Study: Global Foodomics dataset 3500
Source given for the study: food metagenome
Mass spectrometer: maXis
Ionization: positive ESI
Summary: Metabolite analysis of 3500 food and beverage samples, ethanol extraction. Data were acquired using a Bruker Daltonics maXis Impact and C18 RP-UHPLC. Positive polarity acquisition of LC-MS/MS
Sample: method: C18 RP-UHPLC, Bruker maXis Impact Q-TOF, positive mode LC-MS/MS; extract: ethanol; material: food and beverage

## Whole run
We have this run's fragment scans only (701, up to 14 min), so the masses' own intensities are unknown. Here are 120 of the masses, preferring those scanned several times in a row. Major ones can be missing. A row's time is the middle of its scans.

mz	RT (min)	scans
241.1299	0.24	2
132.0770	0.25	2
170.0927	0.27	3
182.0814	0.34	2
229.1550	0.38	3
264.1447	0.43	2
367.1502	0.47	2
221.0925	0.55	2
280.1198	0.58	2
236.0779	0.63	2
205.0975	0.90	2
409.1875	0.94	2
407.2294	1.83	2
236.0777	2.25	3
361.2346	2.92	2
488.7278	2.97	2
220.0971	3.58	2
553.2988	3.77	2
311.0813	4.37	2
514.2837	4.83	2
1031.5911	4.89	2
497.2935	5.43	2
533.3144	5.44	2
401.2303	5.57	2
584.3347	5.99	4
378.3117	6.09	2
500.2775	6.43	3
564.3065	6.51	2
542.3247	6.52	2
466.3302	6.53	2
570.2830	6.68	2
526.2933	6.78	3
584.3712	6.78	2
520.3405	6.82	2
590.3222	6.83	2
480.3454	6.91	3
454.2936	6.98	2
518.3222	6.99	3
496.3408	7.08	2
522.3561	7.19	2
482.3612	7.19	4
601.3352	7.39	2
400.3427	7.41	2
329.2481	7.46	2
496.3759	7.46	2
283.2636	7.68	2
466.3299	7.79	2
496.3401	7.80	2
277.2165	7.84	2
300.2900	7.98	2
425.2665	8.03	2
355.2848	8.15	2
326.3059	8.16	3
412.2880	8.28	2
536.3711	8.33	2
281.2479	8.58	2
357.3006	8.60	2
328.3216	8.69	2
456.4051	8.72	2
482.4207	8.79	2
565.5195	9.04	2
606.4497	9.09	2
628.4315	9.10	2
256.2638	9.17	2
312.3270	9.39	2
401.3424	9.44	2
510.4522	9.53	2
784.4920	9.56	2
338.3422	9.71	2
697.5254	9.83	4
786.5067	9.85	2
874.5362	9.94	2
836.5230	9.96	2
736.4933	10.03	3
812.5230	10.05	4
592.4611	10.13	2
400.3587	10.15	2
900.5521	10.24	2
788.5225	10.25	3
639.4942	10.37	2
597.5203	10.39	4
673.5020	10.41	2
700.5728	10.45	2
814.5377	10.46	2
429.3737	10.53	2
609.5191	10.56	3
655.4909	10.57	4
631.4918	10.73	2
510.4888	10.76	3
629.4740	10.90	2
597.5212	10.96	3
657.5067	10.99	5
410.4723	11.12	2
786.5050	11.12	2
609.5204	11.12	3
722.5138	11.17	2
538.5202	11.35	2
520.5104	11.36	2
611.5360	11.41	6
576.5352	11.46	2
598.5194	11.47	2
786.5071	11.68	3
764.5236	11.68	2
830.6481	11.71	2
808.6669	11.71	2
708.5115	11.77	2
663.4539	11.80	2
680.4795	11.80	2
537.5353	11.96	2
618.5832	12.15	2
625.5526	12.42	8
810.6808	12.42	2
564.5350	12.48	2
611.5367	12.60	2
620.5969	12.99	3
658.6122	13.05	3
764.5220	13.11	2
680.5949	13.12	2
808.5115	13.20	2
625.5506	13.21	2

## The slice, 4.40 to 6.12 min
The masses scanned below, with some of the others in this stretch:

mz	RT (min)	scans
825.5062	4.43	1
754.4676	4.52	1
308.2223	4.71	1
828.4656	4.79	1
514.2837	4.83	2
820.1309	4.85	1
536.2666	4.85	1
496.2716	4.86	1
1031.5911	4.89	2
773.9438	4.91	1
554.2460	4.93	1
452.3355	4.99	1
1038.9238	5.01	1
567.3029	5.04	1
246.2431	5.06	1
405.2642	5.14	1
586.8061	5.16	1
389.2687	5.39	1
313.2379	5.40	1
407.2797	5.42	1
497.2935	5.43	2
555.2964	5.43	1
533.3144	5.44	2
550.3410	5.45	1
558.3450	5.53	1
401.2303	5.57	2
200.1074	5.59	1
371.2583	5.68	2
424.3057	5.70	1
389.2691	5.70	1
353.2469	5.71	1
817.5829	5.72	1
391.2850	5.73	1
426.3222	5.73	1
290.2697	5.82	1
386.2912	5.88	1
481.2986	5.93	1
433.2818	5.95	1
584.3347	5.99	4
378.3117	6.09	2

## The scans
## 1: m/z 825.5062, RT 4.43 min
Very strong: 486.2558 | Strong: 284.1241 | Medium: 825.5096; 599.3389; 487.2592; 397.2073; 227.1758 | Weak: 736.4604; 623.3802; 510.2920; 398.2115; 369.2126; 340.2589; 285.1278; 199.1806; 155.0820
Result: Ion formula probably C39H69N8O11+.
Peak formulas, by exact mass:
  155.0820 = C7H11N2O2+
  199.1806 = C11H23N2O+
  227.1758 = C12H23N2O2+
  284.1241 = C12H18N3O5+
  369.2126 = C16H33O9+
  397.2073 = C17H33O10+
  510.2920 = C23H44NO11+
  599.3389 = C22H47N8O11+
  736.4604 = C36H62N7O9+ loss of C3H7NO2
  825.5096 = C39H69N8O11+ precursor

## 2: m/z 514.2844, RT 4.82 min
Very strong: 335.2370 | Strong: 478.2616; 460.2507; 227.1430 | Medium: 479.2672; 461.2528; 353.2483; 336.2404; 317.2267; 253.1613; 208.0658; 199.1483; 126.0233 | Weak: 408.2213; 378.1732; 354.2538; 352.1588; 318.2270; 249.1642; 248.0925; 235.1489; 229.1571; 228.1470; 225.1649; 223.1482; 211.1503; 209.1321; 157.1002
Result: Tentatively 7-oxo-taurodeoxycholate, CC(CCC(=O)NCCS(=O)(=O)O)C1CCC2C3C(=O)CC4CC(O)CCC4(C)C3CC(O)C12C (C26H43NO7S, [M+H]+). Likely class: Steroids and steroid derivatives.
Chance of each structure for C26H43NO7S [M+H]+:
  7-oxo-taurodeoxycholate, CC(CCC(=O)NCCS(=O)(=O)O)C1CCC2C3C(=O)CC4CC(O)CCC4(C)C3CC(O)C12C, p=0.52
  not listed, p=0.48
Peak formulas, by exact mass:
  126.0233 = C2H8NO3S+
  199.1483 = C15H19+
  223.1482 = C17H19+
  225.1649 = C17H21+
  227.1430 = C16H19O+
  235.1489 = C18H19+
  248.0925 = C13H14NO4+
  249.1642 = C19H21+
  317.2267 = C24H29+
  318.2270 = C20H32NS+
  335.2370 = C24H31O+
  352.1588 = C18H26NO4S+
  353.2483 = C24H33O2+
  408.2213 = C22H34NO4S+
  460.2507 = C23H40O7S+•

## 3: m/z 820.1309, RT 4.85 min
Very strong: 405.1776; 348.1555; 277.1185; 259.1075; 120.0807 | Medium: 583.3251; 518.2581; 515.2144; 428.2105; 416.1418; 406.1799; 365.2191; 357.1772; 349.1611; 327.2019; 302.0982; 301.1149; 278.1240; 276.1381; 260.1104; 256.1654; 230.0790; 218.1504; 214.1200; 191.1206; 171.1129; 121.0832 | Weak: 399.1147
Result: Fragments with one fitting formula: 171.1129 C8H15N2O2+, 120.0807 C8H10N+. Often a marker: 120.0807 (phenylalanine immonium); isomers are possible. No formula scored well. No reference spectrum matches.

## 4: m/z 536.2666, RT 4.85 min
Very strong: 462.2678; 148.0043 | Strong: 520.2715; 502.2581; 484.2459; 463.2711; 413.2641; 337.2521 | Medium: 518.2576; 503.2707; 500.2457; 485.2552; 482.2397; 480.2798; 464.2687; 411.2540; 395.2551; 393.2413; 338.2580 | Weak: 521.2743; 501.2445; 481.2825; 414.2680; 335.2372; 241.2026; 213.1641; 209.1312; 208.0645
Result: Appears at about the same time as scan 2, and the two masses fit one molecule, C26H43NO7S, as [M+H]+ there and [M+Na]+ here. Going by this scan only: [M+Na]+ of C26H43NO7S; a weak lead is CC(CCC(=O)NCCS(=O)(=O)O)C1CCC2C3C(O)CC4CC(O)CCC4(C)C3CC(=O)C12C or something close to it.
Peak formulas, by exact mass:
  208.0645 = C7H14NO4S+
  213.1641 = C16H21+
  335.2372 = C24H31O+
  337.2521 = C22H34NaO+
  411.2540 = C21H40NaO4S+
  464.2687 = C22H42NO7S+ loss of C4HNa
  518.2576 = C26H41NNaO6S+ loss of H2O

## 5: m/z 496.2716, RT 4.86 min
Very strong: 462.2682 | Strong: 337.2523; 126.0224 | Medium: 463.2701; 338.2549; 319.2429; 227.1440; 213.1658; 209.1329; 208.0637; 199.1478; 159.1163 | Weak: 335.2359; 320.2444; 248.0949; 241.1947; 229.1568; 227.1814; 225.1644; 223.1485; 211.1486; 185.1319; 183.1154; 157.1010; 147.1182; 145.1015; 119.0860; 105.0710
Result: Ion formula probably C26H42NO6S+.

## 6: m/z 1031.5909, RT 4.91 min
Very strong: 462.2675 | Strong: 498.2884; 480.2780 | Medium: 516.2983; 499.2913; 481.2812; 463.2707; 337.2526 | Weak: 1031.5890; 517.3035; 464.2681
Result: The ion is C52H91N2O14S2+. Likely class: Steroids and steroid derivatives.
Peak formulas, by exact mass:
  462.2675 = C26H40NO4S+
  1031.5890 = C52H91N2O14S2+ precursor

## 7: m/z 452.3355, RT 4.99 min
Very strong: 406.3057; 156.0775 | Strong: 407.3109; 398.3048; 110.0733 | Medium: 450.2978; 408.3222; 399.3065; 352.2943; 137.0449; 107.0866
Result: Losses from the precursor: 3 H2O to 398.3048. Fragments with one fitting formula: 156.0775 C6H10N3O2+. No formula scored well. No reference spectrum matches.

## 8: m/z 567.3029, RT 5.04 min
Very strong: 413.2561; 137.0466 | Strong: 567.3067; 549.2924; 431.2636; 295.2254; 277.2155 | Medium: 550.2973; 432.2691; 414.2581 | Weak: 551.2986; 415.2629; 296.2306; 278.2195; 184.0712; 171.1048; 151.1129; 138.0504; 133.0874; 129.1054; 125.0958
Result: Losses from the precursor: H2O to 549.2924. Fragments with one fitting formula: 137.0466 C5H5N4O+. No formula scored well. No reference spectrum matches.

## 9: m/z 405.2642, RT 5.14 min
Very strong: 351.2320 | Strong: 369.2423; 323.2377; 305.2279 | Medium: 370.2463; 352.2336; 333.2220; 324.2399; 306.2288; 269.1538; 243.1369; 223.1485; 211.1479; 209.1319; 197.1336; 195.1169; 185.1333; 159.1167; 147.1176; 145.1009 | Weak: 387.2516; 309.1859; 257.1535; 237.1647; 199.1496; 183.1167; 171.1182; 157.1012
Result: C24H36O5, seen as [M+H]+. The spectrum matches 3a-7,12-diketo-cholanic-acid, CC(CCC(=O)O)C1CCC2C3C(=O)CC4CC(O)CCC4(C)C3CC(=O)C12C (MSI level 2). Compound class: Steroids and steroid derivatives.
Peak formulas, by exact mass:
  145.1009 = C11H13+
  147.1176 = C11H15+
  157.1012 = C12H13+
  159.1167 = C12H15+
  171.1182 = C13H15+
  183.1167 = C14H15+
  185.1333 = C14H17+
  195.1169 = C15H15+
  197.1336 = C15H17+
  199.1496 = C15H19+
  211.1479 = C16H19+
  257.1535 = C17H21O2+
  305.2279 = C23H29+
  309.1859 = C21H25O2+
  323.2377 = C23H31O+
  333.2220 = C24H29O+
  351.2320 = C24H31O2+ loss of 3 H2O
  369.2423 = C24H33O3+ loss of 2 H2O

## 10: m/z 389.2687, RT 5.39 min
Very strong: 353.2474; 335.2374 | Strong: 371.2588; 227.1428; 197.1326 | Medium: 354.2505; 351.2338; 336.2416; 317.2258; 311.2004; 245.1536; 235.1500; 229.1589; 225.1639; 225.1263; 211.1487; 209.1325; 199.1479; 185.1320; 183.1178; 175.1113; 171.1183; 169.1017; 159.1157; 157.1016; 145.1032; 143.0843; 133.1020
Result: Tentatively 7-Ketodeoxycholic acid, CC(CCC(=O)O)C1CCC2C3C(=O)CC4CC(O)CCC4(C)C3CC(O)C12C (C24H38O5, [M+H-H2O]+). Likely class: Steroids and steroid derivatives.
Chance of each structure:
  7-Ketodeoxycholic acid, CC(CCC(=O)O)C1CCC2C3C(=O)CC4CC(O)CCC4(C)C3CC(O)C12C as [M+H-H2O]+, p=0.68
  CC(CCC(=O)O)C1CCC2C3=CCC4CC(O)CCC4(C)C3=CC(O)C21C as [M+H]+, p=0.04
  not listed, p=0.28
Peak formulas, by exact mass:
  133.1020 = C10H13+
  157.1016 = C12H13+
  169.1017 = C13H13+
  171.1183 = C13H15+
  175.1113 = C12H15O+
  183.1178 = C14H15+
  197.1326 = C15H17+
  199.1479 = C15H19+
  209.1325 = C16H17+
  211.1487 = C16H19+
  225.1639 = C17H21+
  227.1428 = C16H19O+
  229.1589 = C16H21O+
  245.1536 = C16H21O2+
  335.2374 = C24H31O+ loss of 3 H2O
  353.2474 = C24H33O2+ loss of 2 H2O
  371.2588 = C24H35O3+ loss of H2O

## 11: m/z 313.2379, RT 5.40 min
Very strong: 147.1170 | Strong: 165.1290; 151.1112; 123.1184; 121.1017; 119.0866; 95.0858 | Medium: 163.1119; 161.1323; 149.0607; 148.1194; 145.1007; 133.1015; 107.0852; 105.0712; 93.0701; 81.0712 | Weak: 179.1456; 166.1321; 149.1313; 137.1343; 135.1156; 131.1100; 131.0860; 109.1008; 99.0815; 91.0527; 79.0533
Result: The ion is C18H33O4+.
Peak formulas, by exact mass:
  93.0701 = C7H9+
  95.0858 = C7H11+
  99.0815 = C6H11O+
  105.0712 = C8H9+
  107.0852 = C8H11+
  109.1008 = C8H13+
  119.0866 = C9H11+
  121.1017 = C9H13+
  131.0860 = C10H11+
  133.1015 = C10H13+
  145.1007 = C11H13+
  147.1170 = C11H15+
  149.0607 = C9H9O2+
  161.1323 = C12H17+
  163.1119 = C11H15O+

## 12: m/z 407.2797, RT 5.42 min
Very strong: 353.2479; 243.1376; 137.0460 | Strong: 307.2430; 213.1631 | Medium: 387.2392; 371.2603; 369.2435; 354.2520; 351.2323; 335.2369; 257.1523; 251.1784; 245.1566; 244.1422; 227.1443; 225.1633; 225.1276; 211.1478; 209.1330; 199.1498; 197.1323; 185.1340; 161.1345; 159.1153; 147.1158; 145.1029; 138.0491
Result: Elutes with scan 10, and the two masses fit one molecule, C24H38O5, as [M+H-H2O]+ there and [M+H]+ here. The ion is then C24H39O5+.

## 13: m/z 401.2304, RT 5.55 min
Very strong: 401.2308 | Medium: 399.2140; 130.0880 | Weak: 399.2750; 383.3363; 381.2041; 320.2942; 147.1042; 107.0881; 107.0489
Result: Ion formula probably C22H34NaO5+.

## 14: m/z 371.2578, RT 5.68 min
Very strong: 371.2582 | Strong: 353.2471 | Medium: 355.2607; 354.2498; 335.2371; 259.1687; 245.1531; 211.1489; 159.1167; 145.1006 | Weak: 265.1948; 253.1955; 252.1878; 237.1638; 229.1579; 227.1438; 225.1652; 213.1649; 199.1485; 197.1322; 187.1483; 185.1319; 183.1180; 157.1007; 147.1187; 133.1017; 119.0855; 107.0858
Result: The ion is C24H35O3+. Likely class: Steroids and steroid derivatives. May be an in-source fragment.
Peak formulas, by exact mass:
  107.0858 = C8H11+
  119.0855 = C9H11+
  133.1017 = C10H13+
  145.1006 = C11H13+
  157.1007 = C12H13+
  159.1167 = C12H15+
  183.1180 = C14H15+
  187.1483 = C14H19+
  197.1322 = C15H17+
  199.1485 = C15H19+
  211.1489 = C16H19+
  213.1649 = C16H21+
  225.1652 = C17H21+
  227.1438 = C16H19O+
  237.1638 = C18H21+
  252.1878 = C19H24+•
  253.1955 = C19H25+
  335.2371 = C24H31O+ loss of 2 H2O
  371.2582 = C24H35O3+ precursor

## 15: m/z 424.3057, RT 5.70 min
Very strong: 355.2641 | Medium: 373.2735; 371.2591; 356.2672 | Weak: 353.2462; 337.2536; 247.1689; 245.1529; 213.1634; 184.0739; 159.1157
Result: Ion formula probably C24H42NO5+.

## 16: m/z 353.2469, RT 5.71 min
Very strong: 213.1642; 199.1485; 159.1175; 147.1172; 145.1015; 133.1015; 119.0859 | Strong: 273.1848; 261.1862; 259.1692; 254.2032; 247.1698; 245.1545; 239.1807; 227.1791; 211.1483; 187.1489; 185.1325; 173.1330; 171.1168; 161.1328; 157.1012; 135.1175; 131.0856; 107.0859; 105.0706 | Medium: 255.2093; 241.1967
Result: Ion formula probably C24H33O2+. This ion alone may not settle the call.
Peak formulas, by exact mass:
  105.0706 = C8H9+
  107.0859 = C8H11+
  119.0859 = C9H11+
  131.0856 = C10H11+
  133.1015 = C10H13+
  135.1175 = C10H15+
  145.1015 = C11H13+
  147.1172 = C11H15+
  157.1012 = C12H13+
  159.1175 = C12H15+
  161.1328 = C12H17+
  171.1168 = C13H15+
  173.1330 = C13H17+
  185.1325 = C14H17+
  187.1489 = C14H19+
  199.1485 = C15H19+
  211.1483 = C16H19+
  213.1642 = C16H21+
  239.1807 = C18H23+
  241.1967 = C18H25+
  245.1545 = C16H21O2+
  247.1698 = C16H23O2+
  254.2032 = C19H26+•
  259.1692 = C17H23O2+ loss of C7H10
  261.1862 = C17H25O2+ loss of C7H8
  273.1848 = C18H25O2+ loss of C6H8

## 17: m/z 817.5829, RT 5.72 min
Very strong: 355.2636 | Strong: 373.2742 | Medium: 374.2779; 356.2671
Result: The ion is C48H81O10+. Likely class: Steroids and steroid derivatives.
Peak formulas, by exact mass:
  355.2636 = C24H35O2+
  373.2742 = C24H37O3+

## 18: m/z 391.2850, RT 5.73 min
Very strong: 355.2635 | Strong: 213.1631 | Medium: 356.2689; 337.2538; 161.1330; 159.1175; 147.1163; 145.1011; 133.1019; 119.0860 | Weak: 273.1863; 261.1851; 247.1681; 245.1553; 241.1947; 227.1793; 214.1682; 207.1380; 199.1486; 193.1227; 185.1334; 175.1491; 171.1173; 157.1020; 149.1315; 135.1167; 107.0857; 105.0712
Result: Neutral formula C24H40O5 ([M+H-H2O]+); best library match cholic acid, SMILES CC(CCC(=O)O)C1CCC2C3C(O)CC4CC(O)CCC4(C)C3CC(O)C12C. Belongs to Lipids and lipid-like molecules / Steroids and steroid derivatives.
Peak formulas, by exact mass:
  107.0857 = C8H11+
  119.0860 = C9H11+
  133.1019 = C10H13+
  135.1167 = C10H15+
  145.1011 = C11H13+
  147.1163 = C11H15+
  157.1020 = C12H13+
  159.1175 = C12H15+
  161.1330 = C12H17+
  171.1173 = C13H15+
  175.1491 = C13H19+
  185.1334 = C14H17+
  193.1227 = C12H17O2+
  199.1486 = C15H19+
  207.1380 = C13H19O2+
  227.1793 = C17H23+
  245.1553 = C16H21O2+
  261.1851 = C17H25O2+
  273.1863 = C18H25O2+
  337.2538 = C24H33O+ loss of 3 H2O
  355.2635 = C24H35O2+ loss of 2 H2O

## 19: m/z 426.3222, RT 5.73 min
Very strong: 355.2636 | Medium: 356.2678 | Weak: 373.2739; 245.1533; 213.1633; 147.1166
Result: Comes out with scan 18, and together they fit one molecule, C24H40O5, as [M+H-H2O]+ there and [M+NH4]+ here. [M+NH4]+ of C24H40O5: cholic acid, CC(CCC(=O)O)C1CCC2C3C(O)CC4CC(O)CCC4(C)C3CC(O)C12C, or an isomer much like it. Likely class: Steroids and steroid derivatives. This scan alone may not settle the call.
Chance of each structure for C24H40O5 [M+NH4]+:
  cholic acid, CC(CCC(=O)O)C1CCC2C3C(O)CC4CC(O)CCC4(C)C3CC(O)C12C, p=0.38
  CC(CCC(=O)O)C1C(O)CC2C3C(O)CC4CCCCC4(C)C3CC(O)C21C, p=0.05
  CC(CCC(=O)O)C1CC(O)C2C3CCC4CC(O)CCC4(C)C3C(O)CC12C, p=0.05
  avicholic acid, CC(CCC(=O)O)C1C(O)CC2C3C(O)CC4CC(O)CCC4(C)C3CCC21C, p=0.04
  CC(CCC(=O)O)C1CCC2C3C(O)CC4CC(O)CCC4(C)C3C(O)CC12C, p=0.03
  not listed, p=0.45
Peak formulas, by exact mass:
  147.1166 = C11H15+
  355.2636 = C24H35O2+
  373.2739 = C24H37O3+ loss of 2 H2O + NH3

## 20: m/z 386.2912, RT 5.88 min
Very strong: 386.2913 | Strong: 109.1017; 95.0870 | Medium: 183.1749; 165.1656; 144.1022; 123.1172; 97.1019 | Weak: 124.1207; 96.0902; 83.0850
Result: C21H40NO5+; most likely C21H39NO5 as [M+H]+. No structure assigned.
Peak formulas, by exact mass:
  83.0850 = C6H11+
  97.1019 = C7H13+
  109.1017 = C8H13+
  123.1172 = C9H15+
  144.1022 = C7H14NO2+
  183.1749 = C12H23O+
  386.2913 = C21H40NO5+ precursor

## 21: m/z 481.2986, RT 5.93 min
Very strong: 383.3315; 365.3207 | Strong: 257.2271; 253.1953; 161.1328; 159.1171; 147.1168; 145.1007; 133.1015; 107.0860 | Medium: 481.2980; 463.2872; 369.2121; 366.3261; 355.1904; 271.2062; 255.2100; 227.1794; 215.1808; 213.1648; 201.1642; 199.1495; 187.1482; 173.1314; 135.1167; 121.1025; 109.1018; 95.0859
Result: C27H45O5S+; most likely C27H48O7S as [M+H-2H2O]+. No structure assigned. Likely class: Steroids and steroid derivatives.
Chance of each structure for C27H48O7S [M+H-2H2O]+:
  CC(CCCC(C)C1CCC2C3C(O)CC4CC(O)CCC4(C)C3CC(O)C12C)COS(=O)(=O)O (in silico), p=0.10
  not listed, p=0.90
Peak formulas, by exact mass:
  95.0859 = C7H11+
  107.0860 = C8H11+
  109.1018 = C8H13+
  121.1025 = C9H13+
  133.1015 = C10H13+
  135.1167 = C10H15+
  145.1007 = C11H13+
  147.1168 = C11H15+
  159.1171 = C12H15+
  161.1328 = C12H17+
  187.1482 = C14H19+
  199.1495 = C15H19+
  201.1642 = C15H21+
  213.1648 = C16H21+
  215.1808 = C16H23+
  227.1794 = C17H23+
  253.1953 = C19H25+
  257.2271 = C19H29+
  271.2062 = C19H27O+
  383.3315 = C27H43O+ loss of H2O4S
  481.2980 = C27H45O5S+ precursor

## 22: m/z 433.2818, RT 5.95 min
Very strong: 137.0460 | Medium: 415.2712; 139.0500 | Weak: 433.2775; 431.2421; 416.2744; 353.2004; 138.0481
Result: Ion formula probably C23H37N4O4+.
Peak formulas, by exact mass:
  137.0460 = C5H5N4O+
  415.2712 = C23H35N4O3+ loss of H2O
  433.2775 = C23H37N4O4+ precursor

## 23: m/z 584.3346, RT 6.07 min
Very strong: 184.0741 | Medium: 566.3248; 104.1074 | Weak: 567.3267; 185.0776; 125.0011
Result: C30H51NO8P+; most likely C30H50NO8P as [M+H]+. No structure assigned. Likely class: Glycerophospholipids.
Peak formulas, by exact mass:
  104.1074 = C5H14NO+
  125.0011 = C2H6O4P+
  184.0741 = C5H15NO4P+
  566.3248 = C30H49NO7P+ loss of H2O

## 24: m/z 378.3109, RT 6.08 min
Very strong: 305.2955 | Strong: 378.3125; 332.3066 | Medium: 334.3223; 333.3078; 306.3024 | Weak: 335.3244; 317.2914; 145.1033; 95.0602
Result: C22H40N3O2+; most likely C22H39N3O2 as [M+H]+. No structure assigned. Likely class: Carboxylic acids and derivatives.
Chance of each structure for C22H39N3O2 [M+H]+:
  CCCCCCCCCCCCCCCC1NC(C(=O)O)Cc2[nH]cnc21 (in silico), p=0.19
  not listed, p=0.81
Peak formulas, by exact mass:
  95.0602 = C5H7N2+
  305.2955 = C20H37N2+ loss of C2H3NO2
  332.3066 = C21H38N3+ loss of CH2O2
  334.3223 = C21H40N3+ loss of CO2
  378.3125 = C22H40N3O2+ precursor

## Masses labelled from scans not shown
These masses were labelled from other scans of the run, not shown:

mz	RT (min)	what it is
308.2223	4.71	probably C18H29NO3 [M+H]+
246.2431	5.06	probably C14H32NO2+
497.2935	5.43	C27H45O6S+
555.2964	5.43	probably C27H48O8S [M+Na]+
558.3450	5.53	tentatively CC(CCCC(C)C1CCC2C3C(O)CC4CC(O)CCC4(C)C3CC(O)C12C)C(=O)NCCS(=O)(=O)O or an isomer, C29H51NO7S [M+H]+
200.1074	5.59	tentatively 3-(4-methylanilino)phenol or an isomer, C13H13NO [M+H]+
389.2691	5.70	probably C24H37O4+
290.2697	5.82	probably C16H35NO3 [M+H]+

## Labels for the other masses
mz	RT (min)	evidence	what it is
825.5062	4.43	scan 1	tentatively C39H69N8O11+
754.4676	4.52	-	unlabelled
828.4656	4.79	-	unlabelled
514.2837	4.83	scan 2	tentatively 7-oxo-taurodeoxycholate, C26H43NO7S [M+H]+
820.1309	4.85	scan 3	unlabelled
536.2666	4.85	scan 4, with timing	tentatively CC(CCC(=O)NCCS(=O)(=O)O)C1CCC2C3C(O)CC4CC(O)CCC4(C)C3CC(=O)C12C or an isomer, C26H43NO7S [M+Na]+, though it may just be [M+Na]+ of the molecule that gives 514.2837 (tentatively 7-oxo-taurodeoxycholate)
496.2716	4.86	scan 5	tentatively C26H42NO6S+
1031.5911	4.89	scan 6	C52H91N2O14S2+
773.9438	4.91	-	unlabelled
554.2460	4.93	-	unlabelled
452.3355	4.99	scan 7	unlabelled
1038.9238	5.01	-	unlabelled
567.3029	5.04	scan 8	unlabelled
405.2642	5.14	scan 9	putatively 3a-7,12-diketo-cholanic-acid, C24H36O5 [M+H]+
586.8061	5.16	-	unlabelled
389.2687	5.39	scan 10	tentatively 7-Ketodeoxycholic acid, C24H38O5 [M+H-H2O]+
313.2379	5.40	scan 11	C18H33O4+
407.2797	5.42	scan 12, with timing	probably [M+H]+ of the molecule that gives 389.2687 (tentatively 7-Ketodeoxycholic acid)
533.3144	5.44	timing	probably [M+H]+ of the molecule that gives 555.2964 (C27H48O8S)
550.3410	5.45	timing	probably [M+NH4]+ of the molecule that gives 555.2964 (C27H48O8S)
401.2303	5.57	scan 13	tentatively C22H34NaO5+
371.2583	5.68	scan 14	C24H35O3+
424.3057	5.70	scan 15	tentatively C24H42NO5+
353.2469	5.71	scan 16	tentatively C24H33O2+
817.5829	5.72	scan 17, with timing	probably [2M+H]+ of the molecule that gives 426.3222 (likely cholic acid or an isomer)
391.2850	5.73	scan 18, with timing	probably [M+H-H2O]+ of the molecule that gives 426.3222 (likely cholic acid or an isomer)
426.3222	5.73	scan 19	likely cholic acid or an isomer, C24H40O5 [M+NH4]+
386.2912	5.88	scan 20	probably C21H39NO5 [M+H]+
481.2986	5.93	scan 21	probably C27H48O7S [M+H-2H2O]+
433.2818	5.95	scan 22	tentatively C23H37N4O4+
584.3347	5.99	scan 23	probably C30H50NO8P [M+H]+
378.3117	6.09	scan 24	probably C22H39N3O2 [M+H]+

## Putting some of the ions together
- At 5.39 min, 2 masses probably come from one molecule, tentatively 7-Ketodeoxycholic acid (C24H38O5): 389.2687 [M+H-H2O]+ and 407.2797 [M+H]+.
- At 5.43 min, 3 masses probably come from one molecule, C27H48O8S: 555.2964 [M+Na]+, 533.3144 [M+H]+ and 550.3410 [M+NH4]+.
- At 5.73 min, 3 masses probably come from one molecule, likely cholic acid or an isomer (C24H40O5): 426.3222 [M+NH4]+, 391.2850 [M+H-H2O]+ and 817.5829 [2M+H]+.